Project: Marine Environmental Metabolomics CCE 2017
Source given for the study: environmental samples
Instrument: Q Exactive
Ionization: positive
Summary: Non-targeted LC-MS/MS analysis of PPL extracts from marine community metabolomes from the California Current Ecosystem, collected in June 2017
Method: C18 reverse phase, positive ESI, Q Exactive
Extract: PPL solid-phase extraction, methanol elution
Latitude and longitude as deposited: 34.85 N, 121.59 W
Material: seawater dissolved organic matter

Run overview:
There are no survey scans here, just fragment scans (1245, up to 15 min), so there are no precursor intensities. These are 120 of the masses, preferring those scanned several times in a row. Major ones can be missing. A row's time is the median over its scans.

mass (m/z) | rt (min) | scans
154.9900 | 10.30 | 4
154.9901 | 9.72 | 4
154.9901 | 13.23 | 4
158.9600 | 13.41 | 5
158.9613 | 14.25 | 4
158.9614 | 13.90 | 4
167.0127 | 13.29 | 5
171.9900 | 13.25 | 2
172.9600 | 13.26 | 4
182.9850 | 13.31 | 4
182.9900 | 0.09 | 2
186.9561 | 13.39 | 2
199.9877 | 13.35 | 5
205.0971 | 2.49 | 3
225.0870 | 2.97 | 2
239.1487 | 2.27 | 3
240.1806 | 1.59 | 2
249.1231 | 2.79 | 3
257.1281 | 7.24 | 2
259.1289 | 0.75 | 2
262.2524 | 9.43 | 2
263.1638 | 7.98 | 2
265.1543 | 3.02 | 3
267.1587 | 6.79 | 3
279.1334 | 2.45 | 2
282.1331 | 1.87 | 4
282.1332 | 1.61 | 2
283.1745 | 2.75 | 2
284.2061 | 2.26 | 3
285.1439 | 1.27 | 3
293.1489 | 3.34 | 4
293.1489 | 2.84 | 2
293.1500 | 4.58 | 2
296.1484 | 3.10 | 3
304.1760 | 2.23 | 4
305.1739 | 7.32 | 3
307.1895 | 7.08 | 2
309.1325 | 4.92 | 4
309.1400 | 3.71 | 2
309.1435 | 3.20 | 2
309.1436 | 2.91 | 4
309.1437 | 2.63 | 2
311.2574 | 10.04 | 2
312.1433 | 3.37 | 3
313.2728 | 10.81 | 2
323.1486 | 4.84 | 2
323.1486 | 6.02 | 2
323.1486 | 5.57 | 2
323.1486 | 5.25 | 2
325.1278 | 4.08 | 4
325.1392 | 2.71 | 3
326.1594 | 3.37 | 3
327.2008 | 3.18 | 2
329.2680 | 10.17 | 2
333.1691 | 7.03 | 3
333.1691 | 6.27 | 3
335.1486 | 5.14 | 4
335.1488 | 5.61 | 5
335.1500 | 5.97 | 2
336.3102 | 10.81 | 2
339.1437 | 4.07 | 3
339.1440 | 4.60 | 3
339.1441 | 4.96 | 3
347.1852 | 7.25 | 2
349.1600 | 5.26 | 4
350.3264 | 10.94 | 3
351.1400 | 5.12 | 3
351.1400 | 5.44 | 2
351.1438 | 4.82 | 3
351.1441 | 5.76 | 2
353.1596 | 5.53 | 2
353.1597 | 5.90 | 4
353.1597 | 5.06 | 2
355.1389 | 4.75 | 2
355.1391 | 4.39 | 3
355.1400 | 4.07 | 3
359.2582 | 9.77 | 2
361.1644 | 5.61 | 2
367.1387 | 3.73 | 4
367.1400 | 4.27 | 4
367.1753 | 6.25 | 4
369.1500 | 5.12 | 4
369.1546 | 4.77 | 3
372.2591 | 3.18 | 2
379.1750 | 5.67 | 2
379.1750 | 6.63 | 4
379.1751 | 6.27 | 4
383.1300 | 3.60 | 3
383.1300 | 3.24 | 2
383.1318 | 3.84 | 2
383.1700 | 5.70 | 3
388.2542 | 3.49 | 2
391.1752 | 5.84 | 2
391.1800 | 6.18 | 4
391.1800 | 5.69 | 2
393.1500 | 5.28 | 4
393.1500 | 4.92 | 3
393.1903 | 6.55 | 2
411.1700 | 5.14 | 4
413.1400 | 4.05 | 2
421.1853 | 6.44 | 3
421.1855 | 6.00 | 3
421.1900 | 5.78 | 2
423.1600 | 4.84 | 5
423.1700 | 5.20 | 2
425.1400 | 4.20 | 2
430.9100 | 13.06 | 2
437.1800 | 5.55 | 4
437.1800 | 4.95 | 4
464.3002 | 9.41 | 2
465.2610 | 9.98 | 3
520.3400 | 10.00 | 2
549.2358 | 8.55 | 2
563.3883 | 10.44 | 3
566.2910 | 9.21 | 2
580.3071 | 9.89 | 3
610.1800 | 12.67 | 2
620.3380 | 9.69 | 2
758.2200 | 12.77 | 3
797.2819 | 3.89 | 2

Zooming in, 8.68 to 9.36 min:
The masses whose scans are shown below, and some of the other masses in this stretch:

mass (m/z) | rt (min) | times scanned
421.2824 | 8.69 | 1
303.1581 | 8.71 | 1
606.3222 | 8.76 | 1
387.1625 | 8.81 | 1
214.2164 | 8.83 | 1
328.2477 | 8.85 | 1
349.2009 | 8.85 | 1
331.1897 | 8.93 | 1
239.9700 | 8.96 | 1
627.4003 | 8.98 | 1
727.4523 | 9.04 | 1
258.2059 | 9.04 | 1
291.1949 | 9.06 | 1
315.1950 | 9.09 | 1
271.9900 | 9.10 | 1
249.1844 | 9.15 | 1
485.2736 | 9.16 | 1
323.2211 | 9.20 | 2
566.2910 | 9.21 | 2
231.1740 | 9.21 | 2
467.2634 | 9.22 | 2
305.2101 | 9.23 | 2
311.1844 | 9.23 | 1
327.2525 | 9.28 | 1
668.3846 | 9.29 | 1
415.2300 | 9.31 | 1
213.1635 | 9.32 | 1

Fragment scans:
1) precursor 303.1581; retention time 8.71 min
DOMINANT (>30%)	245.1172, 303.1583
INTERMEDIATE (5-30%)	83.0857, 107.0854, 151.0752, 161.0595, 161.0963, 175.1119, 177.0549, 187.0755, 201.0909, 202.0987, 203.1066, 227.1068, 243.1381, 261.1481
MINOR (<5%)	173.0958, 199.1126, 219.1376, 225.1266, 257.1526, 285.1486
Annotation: Ion formula C18H23O4+; adduct and structure open. (p = 1.00).
Peak formulas, by exact mass: 83.0857 C6H11+; 107.0854 C8H11+; 151.0752 C9H11O2+; 161.0595 C10H9O2+; 161.0963 C11H13O+; 173.0958 C12H13O+; 175.1119 C12H15O+; 177.0549 C10H9O3+; 187.0755 C12H11O2+; 199.1126 C14H15O+; 201.0909 C13H13O2+; 202.0987 C13H14O2+•; 203.1066 C13H15O2+; 219.1376 C14H19O2+; 225.1266 C16H17O+; 227.1068 C15H15O2+; 243.1381 C16H19O2+; 245.1172 C15H17O3+; 257.1526 C17H21O2+; 261.1481 C16H21O3+; 285.1486 C18H21O3+; 303.1583 precursor

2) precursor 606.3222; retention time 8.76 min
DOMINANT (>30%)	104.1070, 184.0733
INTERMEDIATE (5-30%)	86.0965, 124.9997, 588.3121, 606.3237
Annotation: Ranked ion formulas (unconfirmed): C30H49NNaO10+ 0.62. Top candidate: [M+Na]+ of C30H49NO10. Under C30H49NNaO10+: peaks explained: 588.3121 C30H47NNaO9+, 104.1070 C5H14NO+, 86.0965 C5H12N+. Precursor loses H2O to 588.3121.

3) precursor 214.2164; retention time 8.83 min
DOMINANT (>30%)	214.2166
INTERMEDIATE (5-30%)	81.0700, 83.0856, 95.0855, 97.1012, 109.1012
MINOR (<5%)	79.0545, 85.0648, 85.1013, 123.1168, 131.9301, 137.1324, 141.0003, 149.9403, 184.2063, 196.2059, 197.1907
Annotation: Ion C13H28NO+, likely [M+H]+ of C13H27NO; structure open. (p = 0.98).
Candidates for C13H27NO [M+H]+, with the chance of each: 2-aminotridec-4-en-1-ol, CCCCCCCCC=CCC(N)CO (0.23); 13-aminotridecan-2-one, CC(=O)CCCCCCCCCCCN (0.13); 11-(oxiran-2-yl)undecan-1-amine, NCCCCCCCCCCCC1CO1 (0.08); none of these (0.56)
Peak formulas, by exact mass: 81.0700 C6H9+; 83.0856 C6H11+; 85.1013 C6H13+; 95.0855 C7H11+; 97.1012 C7H13+; 109.1012 C8H13+; 196.2059 C13H26N+; 214.2166 precursor

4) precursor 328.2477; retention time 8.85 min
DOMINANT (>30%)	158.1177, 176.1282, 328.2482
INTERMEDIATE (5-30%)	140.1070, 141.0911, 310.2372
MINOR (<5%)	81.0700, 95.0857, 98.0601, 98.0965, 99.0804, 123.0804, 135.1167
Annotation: Level 3: C18H33NO4 | [M+H]+ | CC(C)CC1NC(=O)CCCCCCCC(C)OC(=O)CC1O or isomer.
Peak formulas, by exact mass: 123.0804 C8H11O+; 135.1167 C10H15+; 140.1070 C8H14NO+; 158.1177 C8H16NO2+; 176.1282 C8H18NO3+; 310.2372 C18H32NO3+; 328.2482 precursor

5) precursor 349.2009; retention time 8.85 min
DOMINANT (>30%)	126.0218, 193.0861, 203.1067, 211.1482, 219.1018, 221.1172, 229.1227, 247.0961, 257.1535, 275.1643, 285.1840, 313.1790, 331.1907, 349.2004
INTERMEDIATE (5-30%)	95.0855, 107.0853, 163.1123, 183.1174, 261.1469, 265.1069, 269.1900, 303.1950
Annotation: Ion formula C20H29O5+; adduct and structure open. (p = 1.00).
Peak formulas, by exact mass: 95.0855 C7H11+; 107.0853 C8H11+; 163.1123 C11H15O+; 183.1174 C14H15+; 193.0861 C11H13O3+; 203.1067 C13H15O2+; 211.1482 C16H19+; 219.1018 C13H15O3+; 221.1172 C13H17O3+; 229.1227 C15H17O2+; 247.0961 C14H15O4+; 257.1535 C17H21O2+; 265.1069 C14H17O5+; 269.1900 C19H25O+; 275.1643 C17H23O3+; 285.1840 C19H25O2+; 303.1950 C19H27O3+; 313.1790 C20H25O3+; 331.1907 C20H27O4+; 349.2004 precursor

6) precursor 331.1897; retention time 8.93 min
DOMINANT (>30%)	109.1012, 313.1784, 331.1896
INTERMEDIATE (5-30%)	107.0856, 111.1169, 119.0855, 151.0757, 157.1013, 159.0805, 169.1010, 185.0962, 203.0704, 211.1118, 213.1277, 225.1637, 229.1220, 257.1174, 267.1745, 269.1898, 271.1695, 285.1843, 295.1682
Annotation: Ion formula C20H27O4+; adduct and structure open. (p = 1.00).
Peak formulas, by exact mass: 107.0856 C8H11+; 109.1012 C8H13+; 111.1169 C8H15+; 119.0855 C9H11+; 151.0757 C9H11O2+; 157.1013 C12H13+; 159.0805 C11H11O+; 169.1010 C13H13+; 185.0962 C13H13O+; 203.0704 C12H11O3+; 211.1118 C15H15O+; 213.1277 C15H17O+; 225.1637 C17H21+; 229.1220 C15H17O2+; 257.1174 C16H17O3+; 267.1745 C19H23O+; 269.1898 C19H25O+; 271.1695 C18H23O2+; 285.1843 C19H25O2+; 295.1682 C20H23O2+; 331.1896 precursor

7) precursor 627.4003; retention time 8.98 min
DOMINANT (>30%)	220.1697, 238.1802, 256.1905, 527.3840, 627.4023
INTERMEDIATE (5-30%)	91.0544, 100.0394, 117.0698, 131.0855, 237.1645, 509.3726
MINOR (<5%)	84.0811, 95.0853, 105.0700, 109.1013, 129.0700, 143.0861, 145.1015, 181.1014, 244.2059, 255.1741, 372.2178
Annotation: Ranked ion formulas (unconfirmed): C36H55N2O7+ 0.41. Small ions: 131.0855 C10H11+, 117.0698 C9H9+, 100.0394 C4H6NO2+, 91.0544 C7H7+.

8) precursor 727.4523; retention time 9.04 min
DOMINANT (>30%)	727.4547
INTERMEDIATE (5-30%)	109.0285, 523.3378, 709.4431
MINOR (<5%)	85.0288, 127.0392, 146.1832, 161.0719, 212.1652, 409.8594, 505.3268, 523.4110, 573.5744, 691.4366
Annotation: Ranked ion formulas (unconfirmed): C41H63N2O9+ 0.71. Top candidate: [M+H]+ of C41H62N2O9. Under C41H63N2O9+: assigned product ions: 709.4431 C41H61N2O8+, 523.4110 C30H55N2O5+, 523.3378 C28H47N2O7+, 127.0392 C6H7O3+, 109.0285 C6H5O2+. Precursor loses H2O to 709.4431.

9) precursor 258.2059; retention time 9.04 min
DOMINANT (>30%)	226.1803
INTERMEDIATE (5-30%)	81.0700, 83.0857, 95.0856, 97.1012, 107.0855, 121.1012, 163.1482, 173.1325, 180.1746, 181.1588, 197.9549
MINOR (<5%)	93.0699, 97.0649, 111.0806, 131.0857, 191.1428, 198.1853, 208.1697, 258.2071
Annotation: Ion C14H28NO3+, likely [M+H]+ of C14H27NO3; structure open. (p = 0.99).
Candidates for C14H27NO3 [M+H]+, with the chance of each: COC(=O)CCCCCCCCCCCC(N)=O (in silico) (0.09); 14-amino-14-oxotetradecanoic acid, NC(=O)CCCCCCCCCCCCC(=O)O (in silico) (0.03); none of these (0.88)
Peak formulas, by exact mass: 81.0700 C6H9+; 83.0857 C6H11+; 95.0856 C7H11+; 97.1012 C7H13+; 107.0855 C8H11+; 121.1012 C9H13+; 163.1482 C12H19+; 173.1325 C13H17+; 180.1746 C12H22N+; 181.1588 C12H21O+; 226.1803 C13H24NO2+; 258.2071 precursor

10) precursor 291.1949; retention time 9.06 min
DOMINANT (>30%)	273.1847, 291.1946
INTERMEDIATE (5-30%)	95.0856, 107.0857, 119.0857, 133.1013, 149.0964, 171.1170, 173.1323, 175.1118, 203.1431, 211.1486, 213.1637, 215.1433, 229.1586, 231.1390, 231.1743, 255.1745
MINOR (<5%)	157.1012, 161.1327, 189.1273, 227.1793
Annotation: Ion C18H27O3+, likely [M+H]+ of C18H26O3; structure open. (p = 0.97).
Peak formulas, by exact mass: 95.0856 C7H11+; 107.0857 C8H11+; 119.0857 C9H11+; 133.1013 C10H13+; 149.0964 C10H13O+; 157.1012 C12H13+; 161.1327 C12H17+; 171.1170 C13H15+; 173.1323 C13H17+; 175.1118 C12H15O+; 189.1273 C13H17O+; 203.1431 C14H19O+; 211.1486 C16H19+; 213.1637 C16H21+; 215.1433 C15H19O+; 227.1793 C17H23+; 229.1586 C16H21O+; 231.1743 C16H23O+; 255.1745 C18H23O+; 273.1847 C18H25O2+; 291.1946 precursor

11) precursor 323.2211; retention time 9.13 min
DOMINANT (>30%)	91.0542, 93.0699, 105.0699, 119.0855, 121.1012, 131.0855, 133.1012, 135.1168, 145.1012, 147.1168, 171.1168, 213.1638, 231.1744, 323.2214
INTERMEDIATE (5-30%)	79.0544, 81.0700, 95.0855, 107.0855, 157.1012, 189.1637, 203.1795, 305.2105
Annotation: Ion formula C19H31O4+; adduct and structure open. (p = 1.00).
Peak formulas, by exact mass: 79.0544 C6H7+; 81.0700 C6H9+; 91.0542 C7H7+; 93.0699 C7H9+; 95.0855 C7H11+; 105.0699 C8H9+; 107.0855 C8H11+; 119.0855 C9H11+; 121.1012 C9H13+; 131.0855 C10H11+; 133.1012 C10H13+; 135.1168 C10H15+; 147.1168 C11H15+; 157.1012 C12H13+; 171.1168 C13H15+; 189.1637 C14H21+; 203.1795 C15H23+; 213.1638 C16H21+; 231.1744 C16H23O+; 305.2105 C19H29O3+; 323.2214 precursor

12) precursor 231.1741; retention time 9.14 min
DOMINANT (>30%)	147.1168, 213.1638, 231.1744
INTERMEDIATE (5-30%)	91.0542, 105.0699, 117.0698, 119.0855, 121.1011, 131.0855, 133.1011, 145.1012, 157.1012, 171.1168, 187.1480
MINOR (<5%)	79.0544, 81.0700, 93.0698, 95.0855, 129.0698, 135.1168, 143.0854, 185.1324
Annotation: Ion formula C16H23O+; adduct and structure open. (p = 1.00).
Peak formulas, by exact mass: 79.0544 C6H7+; 81.0700 C6H9+; 91.0542 C7H7+; 93.0698 C7H9+; 95.0855 C7H11+; 105.0699 C8H9+; 117.0698 C9H9+; 119.0855 C9H11+; 121.1011 C9H13+; 129.0698 C10H9+; 131.0855 C10H11+; 133.1011 C10H13+; 135.1168 C10H15+; 143.0854 C11H11+; 147.1168 C11H15+; 157.1012 C12H13+; 171.1168 C13H15+; 185.1324 C14H17+; 187.1480 C14H19+; 213.1638 C16H21+; 231.1744 precursor

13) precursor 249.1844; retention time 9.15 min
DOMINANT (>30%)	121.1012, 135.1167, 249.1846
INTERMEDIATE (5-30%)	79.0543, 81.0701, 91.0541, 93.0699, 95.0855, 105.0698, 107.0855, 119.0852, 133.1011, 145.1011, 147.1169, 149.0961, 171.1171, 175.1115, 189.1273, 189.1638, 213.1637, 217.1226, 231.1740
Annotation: Ion formula C16H25O2+; adduct and structure open. (p = 1.00).
Peak formulas, by exact mass: 79.0543 C6H7+; 81.0701 C6H9+; 91.0541 C7H7+; 93.0699 C7H9+; 95.0855 C7H11+; 105.0698 C8H9+; 107.0855 C8H11+; 119.0852 C9H11+; 121.1012 C9H13+; 133.1011 C10H13+; 135.1167 C10H15+; 147.1169 C11H15+; 149.0961 C10H13O+; 171.1171 C13H15+; 175.1115 C12H15O+; 189.1273 C13H17O+; 189.1638 C14H21+; 213.1637 C16H21+; 231.1740 C16H23O+; 249.1846 precursor

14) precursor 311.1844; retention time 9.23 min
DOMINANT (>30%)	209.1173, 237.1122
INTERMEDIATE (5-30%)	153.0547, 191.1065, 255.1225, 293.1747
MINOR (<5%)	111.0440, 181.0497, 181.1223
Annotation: Ion C17H27O5+, likely [M+H]+ of C17H26O5; structure open. (p = 0.83).
Peak formulas, by exact mass: 153.0547 C8H9O3+; 181.0497 C9H9O4+; 191.1065 C12H15O2+; 209.1173 C12H17O3+; 237.1122 C13H17O4+; 255.1225 C13H19O5+; 293.1747 C17H25O4+

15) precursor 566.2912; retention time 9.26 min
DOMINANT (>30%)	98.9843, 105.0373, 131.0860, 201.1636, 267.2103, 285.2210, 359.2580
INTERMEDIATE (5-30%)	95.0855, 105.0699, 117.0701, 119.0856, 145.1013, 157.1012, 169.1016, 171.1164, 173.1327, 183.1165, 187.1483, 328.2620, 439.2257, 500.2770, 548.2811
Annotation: Precursor loses H2O to 548.2811. Small ions: 173.1327 C13H17+, 171.1164 C13H15+, 169.1016 C13H13+, 157.1012 C12H13+, 131.0860 C10H11+, 119.0856 C9H11+, 117.0701 C9H9+, 105.0699 C8H9+, 95.0855 C7H11+.

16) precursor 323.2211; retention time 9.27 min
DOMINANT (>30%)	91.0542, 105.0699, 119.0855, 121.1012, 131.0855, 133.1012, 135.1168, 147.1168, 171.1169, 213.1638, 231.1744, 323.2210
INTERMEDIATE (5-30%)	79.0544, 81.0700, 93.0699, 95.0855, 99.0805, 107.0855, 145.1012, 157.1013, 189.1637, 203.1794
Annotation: Ion formula C19H31O4+; adduct and structure open. (p = 1.00).
Peak formulas, by exact mass: 79.0544 C6H7+; 81.0700 C6H9+; 91.0542 C7H7+; 93.0699 C7H9+; 95.0855 C7H11+; 99.0805 C6H11O+; 105.0699 C8H9+; 107.0855 C8H11+; 119.0855 C9H11+; 121.1012 C9H13+; 131.0855 C10H11+; 133.1012 C10H13+; 135.1168 C10H15+; 147.1168 C11H15+; 157.1013 C12H13+; 171.1169 C13H15+; 189.1637 C14H21+; 203.1794 C15H23+; 213.1638 C16H21+; 231.1744 C16H23O+; 323.2210 precursor

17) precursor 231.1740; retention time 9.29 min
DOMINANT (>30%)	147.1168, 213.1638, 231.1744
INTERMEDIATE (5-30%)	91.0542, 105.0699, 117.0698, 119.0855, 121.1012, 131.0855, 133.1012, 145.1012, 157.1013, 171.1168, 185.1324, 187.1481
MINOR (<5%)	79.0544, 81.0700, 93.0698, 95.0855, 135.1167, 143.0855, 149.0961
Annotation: Ion formula C16H23O+; adduct and structure open. (p = 1.00).
Peak formulas, by exact mass: 79.0544 C6H7+; 81.0700 C6H9+; 91.0542 C7H7+; 93.0698 C7H9+; 95.0855 C7H11+; 105.0699 C8H9+; 117.0698 C9H9+; 119.0855 C9H11+; 121.1012 C9H13+; 131.0855 C10H11+; 133.1012 C10H13+; 135.1167 C10H15+; 143.0855 C11H11+; 147.1168 C11H15+; 149.0961 C10H13O+; 157.1013 C12H13+; 171.1168 C13H15+; 185.1324 C14H17+; 187.1481 C14H19+; 213.1638 C16H21+; 231.1744 precursor

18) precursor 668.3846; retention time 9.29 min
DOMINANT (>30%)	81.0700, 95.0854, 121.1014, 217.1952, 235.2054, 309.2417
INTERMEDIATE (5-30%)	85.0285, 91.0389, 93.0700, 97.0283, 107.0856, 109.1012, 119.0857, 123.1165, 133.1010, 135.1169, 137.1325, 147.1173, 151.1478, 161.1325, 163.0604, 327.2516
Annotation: Best ion formula, uncertain: C31H58NO14+.
Peak formulas, by exact mass: 81.0700 C6H9+; 85.0285 C4H5O2+; 91.0389 C3H7O3+; 93.0700 C7H9+; 95.0854 C7H11+; 97.0283 C5H5O2+; 107.0856 C8H11+; 109.1012 C8H13+; 119.0857 C9H11+; 121.1014 C9H13+; 123.1165 C9H15+; 133.1010 C10H13+; 135.1169 C10H15+; 137.1325 C10H17+; 147.1173 C11H15+; 151.1478 C11H19+; 161.1325 C12H17+; 163.0604 C6H11O5+; 217.1952 C16H25+; 235.2054 C16H27O+; 309.2417 C19H33O3+

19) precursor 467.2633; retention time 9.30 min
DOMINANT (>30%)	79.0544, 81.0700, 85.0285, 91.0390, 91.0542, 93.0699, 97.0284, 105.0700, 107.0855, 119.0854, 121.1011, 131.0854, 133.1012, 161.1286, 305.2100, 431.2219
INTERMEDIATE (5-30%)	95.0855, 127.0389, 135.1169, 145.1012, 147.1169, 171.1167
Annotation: Precursor loses C6H10O5 to 305.2100. Small ions: 171.1167 C13H15+, 161.1286 C7H17N2O2+, 147.1169 C11H15+, 135.1169 C10H15+, 133.1012 C10H13+, 131.0854 C10H11+, 127.0389 C6H7O3+, 121.1011 C9H13+, 119.0854 C9H11+, 107.0855 C8H11+, 105.0700 C8H9+, 97.0284 C5H5O2+, 95.0855 C7H11+, 93.0699 C7H9+, 91.0542 C7H7+, 91.0390 C3H7O3+, 85.0285 C4H5O2+, 81.0700 C6H9+, 79.0544 C6H7+. Commonly read as 91.0542 (benzyl or tropylium), though other structures fit.

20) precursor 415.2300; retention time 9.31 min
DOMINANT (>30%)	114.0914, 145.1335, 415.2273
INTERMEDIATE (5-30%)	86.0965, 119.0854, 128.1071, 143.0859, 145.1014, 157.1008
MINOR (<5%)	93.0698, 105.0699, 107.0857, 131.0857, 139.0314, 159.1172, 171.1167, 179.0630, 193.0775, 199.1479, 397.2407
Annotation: Ranked ion formulas (unconfirmed): C17H31N6O6+ 0.13. Small ions: 157.1008 C12H13+, 145.1335 C7H17N2O+, 143.0859 C11H11+, 128.1071 C7H14NO+, 119.0854 C9H11+, 114.0914 C6H12NO+, 86.0965 C5H12N+. Commonly read as 86.0965 (leucine or isoleucine immonium), though other structures fit.

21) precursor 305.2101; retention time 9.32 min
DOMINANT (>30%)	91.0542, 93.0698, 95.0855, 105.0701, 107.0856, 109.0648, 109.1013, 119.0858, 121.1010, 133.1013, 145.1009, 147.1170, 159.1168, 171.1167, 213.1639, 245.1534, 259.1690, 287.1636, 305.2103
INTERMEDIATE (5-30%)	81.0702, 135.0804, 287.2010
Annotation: Ion formula C19H29O3+; adduct and structure open. (p = 0.99).
Peak formulas, by exact mass: 81.0702 C6H9+; 91.0542 C7H7+; 93.0698 C7H9+; 95.0855 C7H11+; 105.0701 C8H9+; 107.0856 C8H11+; 109.0648 C7H9O+; 109.1013 C8H13+; 119.0858 C9H11+; 121.1010 C9H13+; 133.1013 C10H13+; 135.0804 C9H11O+; 147.1170 C11H15+; 159.1168 C12H15+; 171.1167 C13H15+; 213.1639 C16H21+; 245.1534 C16H21O2+; 259.1690 C17H23O2+; 287.2010 C19H27O2+; 305.2103 precursor

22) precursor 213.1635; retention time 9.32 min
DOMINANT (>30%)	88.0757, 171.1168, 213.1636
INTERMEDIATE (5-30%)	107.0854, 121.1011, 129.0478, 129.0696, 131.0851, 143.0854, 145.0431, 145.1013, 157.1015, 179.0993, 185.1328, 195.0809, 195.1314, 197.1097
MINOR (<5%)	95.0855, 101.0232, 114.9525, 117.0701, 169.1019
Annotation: Ion formula C16H21+; adduct and structure open. (p = 1.00).
Peak formulas, by exact mass: 95.0855 C7H11+; 107.0854 C8H11+; 117.0701 C9H9+; 121.1011 C9H13+; 129.0696 C10H9+; 131.0851 C10H11+; 143.0854 C11H11+; 157.1015 C12H13+; 169.1019 C13H13+; 171.1168 C13H15+; 185.1328 C14H17+; 213.1636 precursor

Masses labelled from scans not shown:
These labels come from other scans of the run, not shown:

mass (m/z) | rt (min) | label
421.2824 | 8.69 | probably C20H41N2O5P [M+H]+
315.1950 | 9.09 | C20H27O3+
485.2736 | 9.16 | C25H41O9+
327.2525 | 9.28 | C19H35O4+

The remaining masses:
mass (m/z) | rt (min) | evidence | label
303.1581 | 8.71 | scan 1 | C18H23O4+
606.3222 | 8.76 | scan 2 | unassigned
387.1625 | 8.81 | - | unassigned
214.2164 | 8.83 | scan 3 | probably C13H27NO [M+H]+
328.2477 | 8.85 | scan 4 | tentatively CC(C)CC1NC(=O)CCCCCCCC(C)OC(=O)CC1O or an isomer, C18H33NO4 [M+H]+
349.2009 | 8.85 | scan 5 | C20H29O5+
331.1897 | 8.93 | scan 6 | C20H27O4+
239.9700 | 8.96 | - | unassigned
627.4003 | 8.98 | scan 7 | unassigned
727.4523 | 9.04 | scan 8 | unassigned
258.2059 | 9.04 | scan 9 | probably C14H27NO3 [M+H]+
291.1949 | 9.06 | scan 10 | probably C18H26O3 [M+H]+
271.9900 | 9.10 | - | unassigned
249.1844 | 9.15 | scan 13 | C16H25O2+
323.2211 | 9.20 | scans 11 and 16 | C19H31O4+
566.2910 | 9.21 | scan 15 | unassigned
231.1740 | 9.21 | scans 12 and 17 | C16H23O+
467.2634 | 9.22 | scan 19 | unassigned
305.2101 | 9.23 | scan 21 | C19H29O3+
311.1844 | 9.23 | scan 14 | probably C17H26O5 [M+H]+
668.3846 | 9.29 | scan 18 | tentatively C31H58NO14+
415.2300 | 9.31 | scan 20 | unassigned
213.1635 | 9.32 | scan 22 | C16H21+